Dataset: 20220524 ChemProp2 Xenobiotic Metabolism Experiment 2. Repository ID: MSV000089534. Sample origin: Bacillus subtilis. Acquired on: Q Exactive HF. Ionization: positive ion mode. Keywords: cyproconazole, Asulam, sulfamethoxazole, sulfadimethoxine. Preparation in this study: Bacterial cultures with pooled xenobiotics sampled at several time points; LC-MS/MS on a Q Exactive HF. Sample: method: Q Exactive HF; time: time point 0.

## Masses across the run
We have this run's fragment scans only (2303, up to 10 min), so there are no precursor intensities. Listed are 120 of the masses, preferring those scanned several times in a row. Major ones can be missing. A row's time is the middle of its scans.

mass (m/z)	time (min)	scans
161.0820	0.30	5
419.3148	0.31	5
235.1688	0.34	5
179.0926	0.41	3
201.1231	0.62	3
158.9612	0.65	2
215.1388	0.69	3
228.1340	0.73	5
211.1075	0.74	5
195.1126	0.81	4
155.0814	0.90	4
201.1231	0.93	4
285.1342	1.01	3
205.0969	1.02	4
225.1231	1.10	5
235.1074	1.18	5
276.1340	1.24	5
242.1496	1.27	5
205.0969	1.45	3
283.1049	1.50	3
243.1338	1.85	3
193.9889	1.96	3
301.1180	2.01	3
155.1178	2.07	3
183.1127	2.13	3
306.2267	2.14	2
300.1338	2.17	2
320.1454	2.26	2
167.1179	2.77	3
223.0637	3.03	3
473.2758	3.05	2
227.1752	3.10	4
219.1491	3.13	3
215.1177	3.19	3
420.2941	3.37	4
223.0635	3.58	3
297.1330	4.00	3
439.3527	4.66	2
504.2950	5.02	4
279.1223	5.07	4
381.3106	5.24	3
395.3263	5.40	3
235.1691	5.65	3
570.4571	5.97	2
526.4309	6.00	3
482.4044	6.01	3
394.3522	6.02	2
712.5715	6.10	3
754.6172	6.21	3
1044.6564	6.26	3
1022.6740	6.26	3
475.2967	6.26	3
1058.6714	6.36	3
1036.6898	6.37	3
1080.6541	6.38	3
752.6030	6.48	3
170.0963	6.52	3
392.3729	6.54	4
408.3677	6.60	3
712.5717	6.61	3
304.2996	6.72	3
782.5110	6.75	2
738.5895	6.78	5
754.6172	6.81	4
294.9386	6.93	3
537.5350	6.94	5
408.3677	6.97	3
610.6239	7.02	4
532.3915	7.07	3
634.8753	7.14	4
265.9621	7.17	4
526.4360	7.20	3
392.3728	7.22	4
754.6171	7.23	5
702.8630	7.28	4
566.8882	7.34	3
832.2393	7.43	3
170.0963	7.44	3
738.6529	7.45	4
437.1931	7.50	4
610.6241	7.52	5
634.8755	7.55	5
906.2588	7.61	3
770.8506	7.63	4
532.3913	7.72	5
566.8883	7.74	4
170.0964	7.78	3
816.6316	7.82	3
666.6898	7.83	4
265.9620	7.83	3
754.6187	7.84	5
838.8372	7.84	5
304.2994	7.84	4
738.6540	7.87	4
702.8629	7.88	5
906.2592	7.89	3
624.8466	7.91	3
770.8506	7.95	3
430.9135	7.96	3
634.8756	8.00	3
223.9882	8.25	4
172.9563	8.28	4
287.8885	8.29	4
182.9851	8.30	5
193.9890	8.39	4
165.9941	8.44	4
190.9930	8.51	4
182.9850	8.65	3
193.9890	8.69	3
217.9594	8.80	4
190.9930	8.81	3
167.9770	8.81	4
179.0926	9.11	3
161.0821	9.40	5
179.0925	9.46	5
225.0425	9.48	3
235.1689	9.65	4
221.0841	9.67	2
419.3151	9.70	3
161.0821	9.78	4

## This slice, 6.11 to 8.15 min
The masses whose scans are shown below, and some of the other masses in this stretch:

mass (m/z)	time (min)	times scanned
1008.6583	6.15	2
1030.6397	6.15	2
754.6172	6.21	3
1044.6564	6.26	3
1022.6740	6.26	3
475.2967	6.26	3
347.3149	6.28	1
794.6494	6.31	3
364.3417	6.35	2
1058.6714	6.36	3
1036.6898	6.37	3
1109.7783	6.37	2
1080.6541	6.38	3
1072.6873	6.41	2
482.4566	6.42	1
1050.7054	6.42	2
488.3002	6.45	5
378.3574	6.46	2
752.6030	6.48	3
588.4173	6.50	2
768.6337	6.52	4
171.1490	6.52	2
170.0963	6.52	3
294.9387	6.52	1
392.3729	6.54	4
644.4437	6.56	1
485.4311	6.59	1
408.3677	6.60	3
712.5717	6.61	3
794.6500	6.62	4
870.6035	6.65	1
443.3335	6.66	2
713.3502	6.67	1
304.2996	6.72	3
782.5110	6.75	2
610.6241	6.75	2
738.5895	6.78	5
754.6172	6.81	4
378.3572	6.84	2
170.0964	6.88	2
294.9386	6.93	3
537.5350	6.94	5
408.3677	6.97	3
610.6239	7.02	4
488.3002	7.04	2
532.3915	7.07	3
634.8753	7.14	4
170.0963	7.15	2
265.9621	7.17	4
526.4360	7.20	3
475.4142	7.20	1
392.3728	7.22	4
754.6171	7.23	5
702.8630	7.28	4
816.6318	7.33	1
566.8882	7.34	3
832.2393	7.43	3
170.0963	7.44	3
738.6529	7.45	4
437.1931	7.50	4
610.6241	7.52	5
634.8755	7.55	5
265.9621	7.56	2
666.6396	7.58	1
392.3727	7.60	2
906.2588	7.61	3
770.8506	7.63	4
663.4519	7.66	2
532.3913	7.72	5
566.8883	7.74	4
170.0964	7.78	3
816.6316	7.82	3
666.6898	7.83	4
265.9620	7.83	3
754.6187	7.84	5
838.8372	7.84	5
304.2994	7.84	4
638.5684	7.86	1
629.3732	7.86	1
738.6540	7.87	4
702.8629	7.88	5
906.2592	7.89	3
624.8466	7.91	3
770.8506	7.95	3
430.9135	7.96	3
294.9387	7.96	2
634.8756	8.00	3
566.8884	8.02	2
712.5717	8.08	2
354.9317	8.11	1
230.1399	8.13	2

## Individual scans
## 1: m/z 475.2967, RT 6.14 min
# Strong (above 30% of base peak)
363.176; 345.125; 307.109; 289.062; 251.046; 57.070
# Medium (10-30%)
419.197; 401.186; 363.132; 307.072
Best ion formula, uncertain: C28H44O4P+. Much of the strong signal is not assigned to this ion.

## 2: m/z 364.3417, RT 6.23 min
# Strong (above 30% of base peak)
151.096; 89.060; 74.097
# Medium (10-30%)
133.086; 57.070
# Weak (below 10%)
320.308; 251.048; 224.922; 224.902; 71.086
Best ion formula, uncertain: C20H46NO4+.
Assigned peaks:
- m/z 57.070 C4H9+
- m/z 71.086 C5H11+
- m/z 151.096 C6H15O4+

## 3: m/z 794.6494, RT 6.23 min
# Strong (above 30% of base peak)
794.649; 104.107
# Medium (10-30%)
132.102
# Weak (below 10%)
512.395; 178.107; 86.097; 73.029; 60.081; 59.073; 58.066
Best ion formula, uncertain: C47H88NO8+.
Assigned peaks:
- m/z 60.081 C3H10N+
- m/z 73.029 C3H5O2+
- m/z 86.097 C5H12N+
- m/z 104.107 C5H14NO+
- m/z 132.102 C6H14NO2+
- m/z 178.107 C7H16NO4+
- m/z 794.649 C47H88NO8+ (precursor)

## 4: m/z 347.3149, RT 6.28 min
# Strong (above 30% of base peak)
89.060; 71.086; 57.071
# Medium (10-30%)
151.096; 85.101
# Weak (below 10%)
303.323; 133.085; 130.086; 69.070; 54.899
Likely 2-[2-(2-tetradecoxyethoxy)ethoxy]ethanol, CCCCCCCCCCCCCCOCCOCCOCCO or a close isomer (C20H42O4, [M+H]+). Likely class: Organooxygen compounds.
Assigned peaks:
- m/z 57.071 C4H9+
- m/z 69.070 C5H9+
- m/z 71.086 C5H11+
- m/z 85.101 C6H13+
- m/z 151.096 C6H15O4+ loss of C14H28

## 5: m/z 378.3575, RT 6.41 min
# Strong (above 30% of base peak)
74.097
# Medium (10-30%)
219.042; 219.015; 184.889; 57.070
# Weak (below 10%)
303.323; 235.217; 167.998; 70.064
Low-mass fragments fit 74.097 C4H12N+, 57.070 C4H9+. No confident formula. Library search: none.

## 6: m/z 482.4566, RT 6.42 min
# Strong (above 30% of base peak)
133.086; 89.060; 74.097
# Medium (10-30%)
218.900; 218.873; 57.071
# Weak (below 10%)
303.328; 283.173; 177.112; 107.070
Low-mass fragments fit 133.086 C6H13O3+, 89.060 C4H9O2+, 74.097 C4H12N+. Possible markers: 133.086 (polyethylene glycol unit), 89.060 (polyethylene glycol unit). No confident formula. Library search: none.

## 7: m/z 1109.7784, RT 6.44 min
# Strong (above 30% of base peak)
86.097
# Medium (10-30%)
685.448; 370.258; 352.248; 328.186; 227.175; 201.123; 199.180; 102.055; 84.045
C57H105N8O13+; most likely C57H101N7O13 as [M+NH4]+. No structure assigned. Likely class: Peptidomimetics.
Assigned peaks:
- m/z 84.045 C4H6NO+
- m/z 86.097 C5H12N+
- m/z 102.055 C4H8NO2+
- m/z 199.180 C11H23N2O+
- m/z 201.123 C9H17N2O3+
- m/z 227.175 C12H23N2O2+
- m/z 328.186 C13H24N6O4+•
- m/z 352.248 C20H34NO4+
- m/z 370.258 C20H36NO5+

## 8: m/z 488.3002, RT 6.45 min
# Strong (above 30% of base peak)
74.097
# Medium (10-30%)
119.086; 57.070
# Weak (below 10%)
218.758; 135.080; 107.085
Candidate ion formulas, none certain: C28H42NO6+, score 0.79. Under C28H42NO6+: peaks explained: 135.080 C9H11O+, 119.086 C9H11+, 74.097 C4H12N+, 57.070 C4H9+. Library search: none.

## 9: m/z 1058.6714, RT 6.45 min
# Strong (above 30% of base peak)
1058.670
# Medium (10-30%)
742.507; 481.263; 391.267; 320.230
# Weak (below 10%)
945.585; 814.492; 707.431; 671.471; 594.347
C53H93N7NaO13+; most likely C53H93N7O13 as [M+Na]+. No structure assigned. Likely class: Peptidomimetics.
Assigned peaks:
- m/z 320.230 C13H30N5O4+
- m/z 1058.670 C53H93N7NaO13+ (precursor)

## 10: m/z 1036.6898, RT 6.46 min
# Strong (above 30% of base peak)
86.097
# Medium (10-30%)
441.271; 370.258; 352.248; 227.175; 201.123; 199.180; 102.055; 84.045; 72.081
Elutes with scan 9, and the two masses fit one molecule, C53H93N7O13, as [M+Na]+ there and [M+H]+ here. The ion is then C53H94N7O13+.
Assigned peaks:
- m/z 72.081 C4H10N+
- m/z 84.045 C4H6NO+
- m/z 86.097 C5H12N+
- m/z 102.055 C4H8NO2+
- m/z 199.180 C11H23N2O+
- m/z 201.123 C9H17N2O3+
- m/z 227.175 C12H23N2O2+
- m/z 352.248 C20H34NO4+

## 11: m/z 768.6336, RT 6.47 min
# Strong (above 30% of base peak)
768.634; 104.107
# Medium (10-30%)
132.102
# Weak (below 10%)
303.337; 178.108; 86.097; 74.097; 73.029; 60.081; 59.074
Best ion formula, uncertain: C45H86NO8+.
Assigned peaks:
- m/z 60.081 C3H10N+
- m/z 73.029 C3H5O2+
- m/z 86.097 C5H12N+
- m/z 104.107 C5H14NO+
- m/z 132.102 C6H14NO2+
- m/z 178.108 C7H16NO4+
- m/z 768.634 C45H86NO8+ (precursor)

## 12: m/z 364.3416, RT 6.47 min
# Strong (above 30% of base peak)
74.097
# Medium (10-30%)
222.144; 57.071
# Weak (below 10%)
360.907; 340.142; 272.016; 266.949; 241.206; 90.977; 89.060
Elutes with scan 4, and the two masses fit one molecule, C20H42O4, as [M+H]+ there and [M+NH4]+ here. So this ion is probably C20H46NO4+.
Assigned peaks:
- m/z 57.071 C4H9+

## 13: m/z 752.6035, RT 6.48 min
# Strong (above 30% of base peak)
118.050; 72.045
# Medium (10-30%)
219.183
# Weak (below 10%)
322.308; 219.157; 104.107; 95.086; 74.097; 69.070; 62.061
Candidate ion formulas, none certain: C44H82NO8+, score 0.84. If right, neutral C44H81NO8, [M+H]+. Under C44H82NO8+: fragment formulas: 118.050 C4H8NO3+, 104.107 C5H14NO+, 72.045 C3H6NO+, 62.061 C2H8NO+. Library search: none.

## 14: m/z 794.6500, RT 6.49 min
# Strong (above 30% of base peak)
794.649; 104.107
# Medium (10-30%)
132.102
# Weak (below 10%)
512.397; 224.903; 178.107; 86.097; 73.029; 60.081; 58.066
Best ion formula, uncertain: C47H88NO8+.
Assigned peaks:
- m/z 60.081 C3H10N+
- m/z 73.029 C3H5O2+
- m/z 86.097 C5H12N+
- m/z 104.107 C5H14NO+
- m/z 132.102 C6H14NO2+
- m/z 794.649 C47H88NO8+ (precursor)

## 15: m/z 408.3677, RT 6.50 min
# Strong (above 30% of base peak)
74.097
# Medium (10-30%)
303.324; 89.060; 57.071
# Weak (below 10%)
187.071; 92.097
Best ion formula, uncertain: C22H50NO5+. The call may need more than this one scan.
Assigned peaks:
- m/z 57.071 C4H9+

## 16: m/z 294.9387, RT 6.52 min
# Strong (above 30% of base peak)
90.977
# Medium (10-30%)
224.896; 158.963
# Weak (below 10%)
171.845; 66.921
Likely salt cluster ion.

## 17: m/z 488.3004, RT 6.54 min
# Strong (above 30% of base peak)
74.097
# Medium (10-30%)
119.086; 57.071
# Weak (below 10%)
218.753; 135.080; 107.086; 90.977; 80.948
Candidate ion formulas, none certain: C28H42NO6+, score 0.81. Under C28H42NO6+: assigned ions: 135.080 C9H11O+, 119.086 C9H11+, 74.097 C4H12N+, 57.071 C4H9+. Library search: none.

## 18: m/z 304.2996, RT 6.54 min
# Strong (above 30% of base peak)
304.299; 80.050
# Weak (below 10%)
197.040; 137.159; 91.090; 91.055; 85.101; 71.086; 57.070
Tentatively Benzododecinium, CCCCCCCCCCCC[N+](C)(C)Cc1ccccc1 or a related isomer (C21H38N, [M]+).
Assigned peaks:
- m/z 57.070 C4H9+
- m/z 71.086 C5H11+
- m/z 80.050 C5H6N+
- m/z 85.101 C6H13+
- m/z 91.055 C7H7+
- m/z 304.299 C21H38N+ (precursor)

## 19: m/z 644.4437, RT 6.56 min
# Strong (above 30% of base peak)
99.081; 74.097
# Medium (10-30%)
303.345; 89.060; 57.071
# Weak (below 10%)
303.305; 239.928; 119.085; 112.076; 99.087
Low-mass fragments fit 112.076 C6H10NO+, 99.081 C6H11O+, 89.060 C4H9O2+, 74.097 C4H12N+. No confident formula. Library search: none.

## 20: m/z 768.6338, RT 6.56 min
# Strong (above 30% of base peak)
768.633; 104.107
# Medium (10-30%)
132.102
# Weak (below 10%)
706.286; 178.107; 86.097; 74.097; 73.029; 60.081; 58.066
Best ion formula, uncertain: C45H86NO8+.
Assigned peaks:
- m/z 60.081 C3H10N+
- m/z 73.029 C3H5O2+
- m/z 74.097 C4H12N+
- m/z 86.097 C5H12N+
- m/z 104.107 C5H14NO+
- m/z 132.102 C6H14NO2+
- m/z 768.633 C45H86NO8+ (precursor)

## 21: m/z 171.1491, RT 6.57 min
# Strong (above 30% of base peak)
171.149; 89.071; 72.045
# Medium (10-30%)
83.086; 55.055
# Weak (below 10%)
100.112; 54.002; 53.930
C9H19N2O+; most likely C9H18N2O as [M+H]+. No structure assigned.
Assigned peaks:
- m/z 55.055 C4H7+ loss of C5H12N2O
- m/z 72.045 C3H6NO+ loss of C6H13N
- m/z 83.086 C6H11+ loss of C3H8N2O
- m/z 89.071 C3H9N2O+ loss of C6H10
- m/z 100.112 C6H14N+ loss of C3H5NO
- m/z 171.149 C9H19N2O+ (precursor)
Candidates for C9H18N2O [M+H]+, with the chance of each:
- 3-Cyclohexyl-1,1-dimethylurea, CN(C)C(=O)NC1CCCCC1 (0.28)
- something else (0.72)

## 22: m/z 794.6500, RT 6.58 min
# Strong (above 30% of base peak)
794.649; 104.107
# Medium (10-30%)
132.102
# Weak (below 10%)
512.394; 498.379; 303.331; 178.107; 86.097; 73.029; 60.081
Best ion formula, uncertain: C47H88NO8+.
Assigned peaks:
- m/z 60.081 C3H10N+
- m/z 73.029 C3H5O2+
- m/z 86.097 C5H12N+
- m/z 104.107 C5H14NO+
- m/z 132.102 C6H14NO2+
- m/z 794.649 C47H88NO8+ (precursor)

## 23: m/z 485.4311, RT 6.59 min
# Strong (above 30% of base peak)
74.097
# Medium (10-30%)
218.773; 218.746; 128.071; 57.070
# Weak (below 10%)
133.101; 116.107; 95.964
Best ion formula, uncertain: C28H57N2O4+. Another ion of the same compound would help confirm this.
Assigned peaks:
- m/z 57.070 C4H9+
- m/z 74.097 C4H12N+
- m/z 128.071 C6H10NO2+
- m/z 133.101 C10H13+

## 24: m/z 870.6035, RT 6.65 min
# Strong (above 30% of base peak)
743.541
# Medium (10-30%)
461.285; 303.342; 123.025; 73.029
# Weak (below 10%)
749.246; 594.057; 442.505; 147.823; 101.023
Low-mass fragments fit 101.023 C4H5O3+. No confident formula. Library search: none.

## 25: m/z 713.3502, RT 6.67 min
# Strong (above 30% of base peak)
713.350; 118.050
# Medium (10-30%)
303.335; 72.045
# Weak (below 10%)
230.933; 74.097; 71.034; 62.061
Low-mass fragments fit 118.050 C4H8NO3+, 74.097 C4H12N+. No confident formula. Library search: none.

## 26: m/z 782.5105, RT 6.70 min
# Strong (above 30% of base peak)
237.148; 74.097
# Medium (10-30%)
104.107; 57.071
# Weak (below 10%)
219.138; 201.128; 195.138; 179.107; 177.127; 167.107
Low-mass fragments fit 167.107 C10H15O2+, 104.107 C5H14NO+. No confident formula. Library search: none.

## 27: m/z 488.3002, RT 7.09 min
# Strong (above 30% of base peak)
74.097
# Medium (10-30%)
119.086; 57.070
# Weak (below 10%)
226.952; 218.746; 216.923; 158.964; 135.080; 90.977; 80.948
Candidate ion formulas, none certain: C28H42NO6+, score 0.68. Under C28H42NO6+: fragments: 135.080 C9H11O+, 119.086 C9H11+, 57.070 C4H9+. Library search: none.

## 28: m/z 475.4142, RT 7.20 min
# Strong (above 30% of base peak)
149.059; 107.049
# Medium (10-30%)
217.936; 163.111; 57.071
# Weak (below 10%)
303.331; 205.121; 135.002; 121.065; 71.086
Tentatively octadecyl 3-(3-tert-butyl-4-hydroxyphenyl)propanoate, CCCCCCCCCCCCCCCCCCOC(=O)CCc1ccc(O)c(C(C)(C)C)c1 or a related isomer (C31H54O3, [M+H]+). Likely class: Fatty Acyls.
Assigned peaks:
- m/z 57.071 C4H9+
- m/z 71.086 C5H11+
- m/z 107.049 C7H7O+
- m/z 121.065 C8H9O+
- m/z 149.059 C9H9O2+
- m/z 163.111 C11H15O+

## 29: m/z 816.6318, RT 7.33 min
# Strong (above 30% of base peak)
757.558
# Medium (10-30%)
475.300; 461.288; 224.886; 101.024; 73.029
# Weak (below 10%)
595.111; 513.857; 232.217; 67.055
Mass differences fit C3H9N to 757.558. Low-mass fragments fit 101.024 C4H5O3+, 73.029 C3H5O2+. No confident formula. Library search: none.

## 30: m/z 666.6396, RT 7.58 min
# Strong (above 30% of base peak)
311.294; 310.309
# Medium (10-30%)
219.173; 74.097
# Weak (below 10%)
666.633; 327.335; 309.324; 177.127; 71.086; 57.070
Best ion formula, uncertain: C42H84NO4+.
Assigned peaks:
- m/z 57.070 C4H9+
- m/z 71.086 C5H11+
- m/z 74.097 C4H12N+
- m/z 177.127 C12H17O+
- m/z 311.294 C20H39O2+
- m/z 666.633 C42H84NO4+ (precursor)
Candidates for C42H84NO4 [M]+, with the chance of each:
- dimethylbis[2-(octadecanoyloxy)ethyl]azanium, CCCCCCCCCCCCCCCCCC(=O)OCC[N+](C)(C)CCOC(=O)CCCCCCCCCCCCCCCCC (0.34)
- something else (0.66)

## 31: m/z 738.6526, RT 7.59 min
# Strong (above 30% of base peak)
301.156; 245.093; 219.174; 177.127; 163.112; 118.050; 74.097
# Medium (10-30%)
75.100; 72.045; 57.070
Low-mass fragments fit 163.112 C11H15O+, 118.050 C4H8NO3+, 72.045 C3H6NO+. No confident formula. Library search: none.

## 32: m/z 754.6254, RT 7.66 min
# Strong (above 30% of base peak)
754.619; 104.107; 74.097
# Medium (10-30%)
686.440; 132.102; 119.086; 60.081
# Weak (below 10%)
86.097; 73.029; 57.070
Low-mass fragments fit 132.102 C6H14NO2+, 119.086 C9H11+, 104.107 C5H14NO+, 86.097 C5H12N+, 73.029 C3H5O2+. Possible markers: 104.107 (choline). No confident formula. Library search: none.

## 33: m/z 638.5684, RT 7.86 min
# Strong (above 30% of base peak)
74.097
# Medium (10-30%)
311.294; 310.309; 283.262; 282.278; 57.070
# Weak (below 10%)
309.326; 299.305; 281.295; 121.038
Best ion formula, uncertain: C39H76NO5+.
Assigned peaks:
- m/z 57.070 C4H9+
- m/z 74.097 C4H12N+
- m/z 311.294 C20H39O2+

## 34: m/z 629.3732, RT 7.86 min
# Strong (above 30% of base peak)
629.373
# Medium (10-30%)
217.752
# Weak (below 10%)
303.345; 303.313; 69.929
Composition C38H55NaO4P+; not identified further. Another ion of the same compound would help confirm this.

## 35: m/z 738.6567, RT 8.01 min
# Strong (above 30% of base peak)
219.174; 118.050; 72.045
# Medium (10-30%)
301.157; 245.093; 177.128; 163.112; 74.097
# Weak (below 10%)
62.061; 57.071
Low-mass fragments fit 163.112 C11H15O+, 118.050 C4H8NO3+, 74.097 C4H12N+, 72.045 C3H6NO+. No confident formula. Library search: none.

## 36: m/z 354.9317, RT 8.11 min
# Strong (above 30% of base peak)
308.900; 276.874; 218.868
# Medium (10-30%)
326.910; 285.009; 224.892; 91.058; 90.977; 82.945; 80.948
Likely inorganic or metal-containing ion.

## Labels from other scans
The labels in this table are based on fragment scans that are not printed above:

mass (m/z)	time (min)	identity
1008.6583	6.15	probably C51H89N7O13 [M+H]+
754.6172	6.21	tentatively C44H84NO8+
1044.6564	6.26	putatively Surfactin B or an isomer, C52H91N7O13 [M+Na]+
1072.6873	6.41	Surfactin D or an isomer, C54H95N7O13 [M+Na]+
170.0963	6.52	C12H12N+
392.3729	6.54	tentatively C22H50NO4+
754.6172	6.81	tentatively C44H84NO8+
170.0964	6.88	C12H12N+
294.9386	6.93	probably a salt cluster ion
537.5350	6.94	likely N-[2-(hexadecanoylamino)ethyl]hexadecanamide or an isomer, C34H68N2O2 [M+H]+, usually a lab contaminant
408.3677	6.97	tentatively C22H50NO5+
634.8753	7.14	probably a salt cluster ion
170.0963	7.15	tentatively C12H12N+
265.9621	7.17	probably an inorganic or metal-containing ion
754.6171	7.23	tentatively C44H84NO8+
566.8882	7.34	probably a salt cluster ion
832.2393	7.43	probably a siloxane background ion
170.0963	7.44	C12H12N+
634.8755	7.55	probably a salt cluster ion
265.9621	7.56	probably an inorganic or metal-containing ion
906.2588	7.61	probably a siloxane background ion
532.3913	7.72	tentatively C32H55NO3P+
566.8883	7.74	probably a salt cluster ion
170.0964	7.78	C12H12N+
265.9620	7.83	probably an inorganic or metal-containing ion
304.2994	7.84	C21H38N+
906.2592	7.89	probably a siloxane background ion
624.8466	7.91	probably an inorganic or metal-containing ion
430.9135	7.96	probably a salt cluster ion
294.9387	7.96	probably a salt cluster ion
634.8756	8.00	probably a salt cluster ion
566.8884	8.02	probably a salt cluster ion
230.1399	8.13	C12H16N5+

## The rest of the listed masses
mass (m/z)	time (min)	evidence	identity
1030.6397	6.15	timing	probably [M+Na]+ of the molecule that gives 1008.6583 (C51H89N7O13)
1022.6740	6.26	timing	probably [M+H]+ of the molecule that gives 1044.6564 (putatively Surfactin B or an isomer)
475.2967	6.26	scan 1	tentatively C28H44O4P+ (the spectrum may be mixed)
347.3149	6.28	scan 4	likely 2-[2-(2-tetradecoxyethoxy)ethoxy]ethanol or an isomer, C20H42O4 [M+H]+, usually a lab contaminant
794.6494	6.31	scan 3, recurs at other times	tentatively C47H88NO8+ (perhaps background, or a peak's tail)
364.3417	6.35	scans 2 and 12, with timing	probably [M+NH4]+ of the molecule that gives 347.3149 (likely 2-[2-(2-tetradecoxyethoxy)ethoxy]ethanol or an isomer), usually a lab contaminant
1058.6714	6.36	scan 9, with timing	probably [M+Na]+ of the molecule that gives 1036.6898 (C53H93N7O13)
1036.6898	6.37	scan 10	probably C53H93N7O13 [M+H]+
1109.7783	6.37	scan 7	probably C57H101N7O13 [M+NH4]+
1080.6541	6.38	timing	probably [M+2Na-H]+ of the molecule that gives 1036.6898 (C53H93N7O13)
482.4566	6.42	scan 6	no label
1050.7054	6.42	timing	probably [M+H]+ of the molecule that gives 1072.6873 (Surfactin D or an isomer)
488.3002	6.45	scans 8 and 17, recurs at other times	no label (perhaps background, or a peak's tail)
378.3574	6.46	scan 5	no label
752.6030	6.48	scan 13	no label
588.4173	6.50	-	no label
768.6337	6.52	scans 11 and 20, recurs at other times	tentatively C45H86NO8+ (perhaps background, or a peak's tail)
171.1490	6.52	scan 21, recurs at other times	probably C9H18N2O [M+H]+ (perhaps background, or a peak's tail)
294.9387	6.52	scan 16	probably a salt cluster ion
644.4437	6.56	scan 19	no label
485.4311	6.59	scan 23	tentatively C28H57N2O4+
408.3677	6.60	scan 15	tentatively C22H50NO5+
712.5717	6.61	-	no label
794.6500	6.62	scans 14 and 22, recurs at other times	tentatively C47H88NO8+ (perhaps background, or a peak's tail)
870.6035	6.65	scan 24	no label
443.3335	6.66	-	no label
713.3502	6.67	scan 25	no label
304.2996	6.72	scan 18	tentatively Benzododecinium or an isomer, C21H38N [M]+, usually a lab contaminant
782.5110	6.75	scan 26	no label
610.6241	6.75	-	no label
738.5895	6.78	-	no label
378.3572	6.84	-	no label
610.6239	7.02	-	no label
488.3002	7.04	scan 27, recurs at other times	no label (perhaps background, or a peak's tail)
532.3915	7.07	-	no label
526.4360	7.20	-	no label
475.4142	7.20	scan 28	tentatively octadecyl 3-(3-tert-butyl-4-hydroxyphenyl)propanoate or an isomer, C31H54O3 [M+H]+, usually a lab contaminant
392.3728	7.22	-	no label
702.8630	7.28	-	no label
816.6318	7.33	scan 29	no label
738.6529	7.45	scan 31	no label
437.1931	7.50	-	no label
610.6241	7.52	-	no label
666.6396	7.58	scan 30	tentatively C42H84NO4+
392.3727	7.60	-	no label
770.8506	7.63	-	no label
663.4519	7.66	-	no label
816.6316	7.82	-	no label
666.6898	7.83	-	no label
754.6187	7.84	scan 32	no label
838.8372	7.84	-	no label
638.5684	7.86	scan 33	tentatively C39H76NO5+
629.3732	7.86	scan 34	probably C38H55NaO4P+
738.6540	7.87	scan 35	no label
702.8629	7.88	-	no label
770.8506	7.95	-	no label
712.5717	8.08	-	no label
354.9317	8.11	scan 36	probably an inorganic or metal-containing ion

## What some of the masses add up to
- At 6.15 min, 2 masses probably come from one molecule, C51H89N7O13: 1008.6583 [M+H]+ and 1030.6397 [M+Na]+.
- At 6.26 min, 2 masses probably come from one molecule, putatively Surfactin B or an isomer (C52H91N7O13): 1044.6564 [M+Na]+ and 1022.6740 [M+H]+.
- At 6.28 min, 2 masses probably come from one molecule, likely 2-[2-(2-tetradecoxyethoxy)ethoxy]ethanol or an isomer (C20H42O4), usually a lab contaminant: 347.3149 [M+H]+ and 364.3417 [M+NH4]+.
- At 6.37 min, 3 masses probably come from one molecule, C53H93N7O13: 1036.6898 [M+H]+, 1058.6714 [M+Na]+ and 1080.6541 [M+2Na-H]+.
- At 6.41 min, 2 masses probably come from one molecule, Surfactin D or an isomer (C54H95N7O13): 1072.6873 [M+Na]+ and 1050.7054 [M+H]+.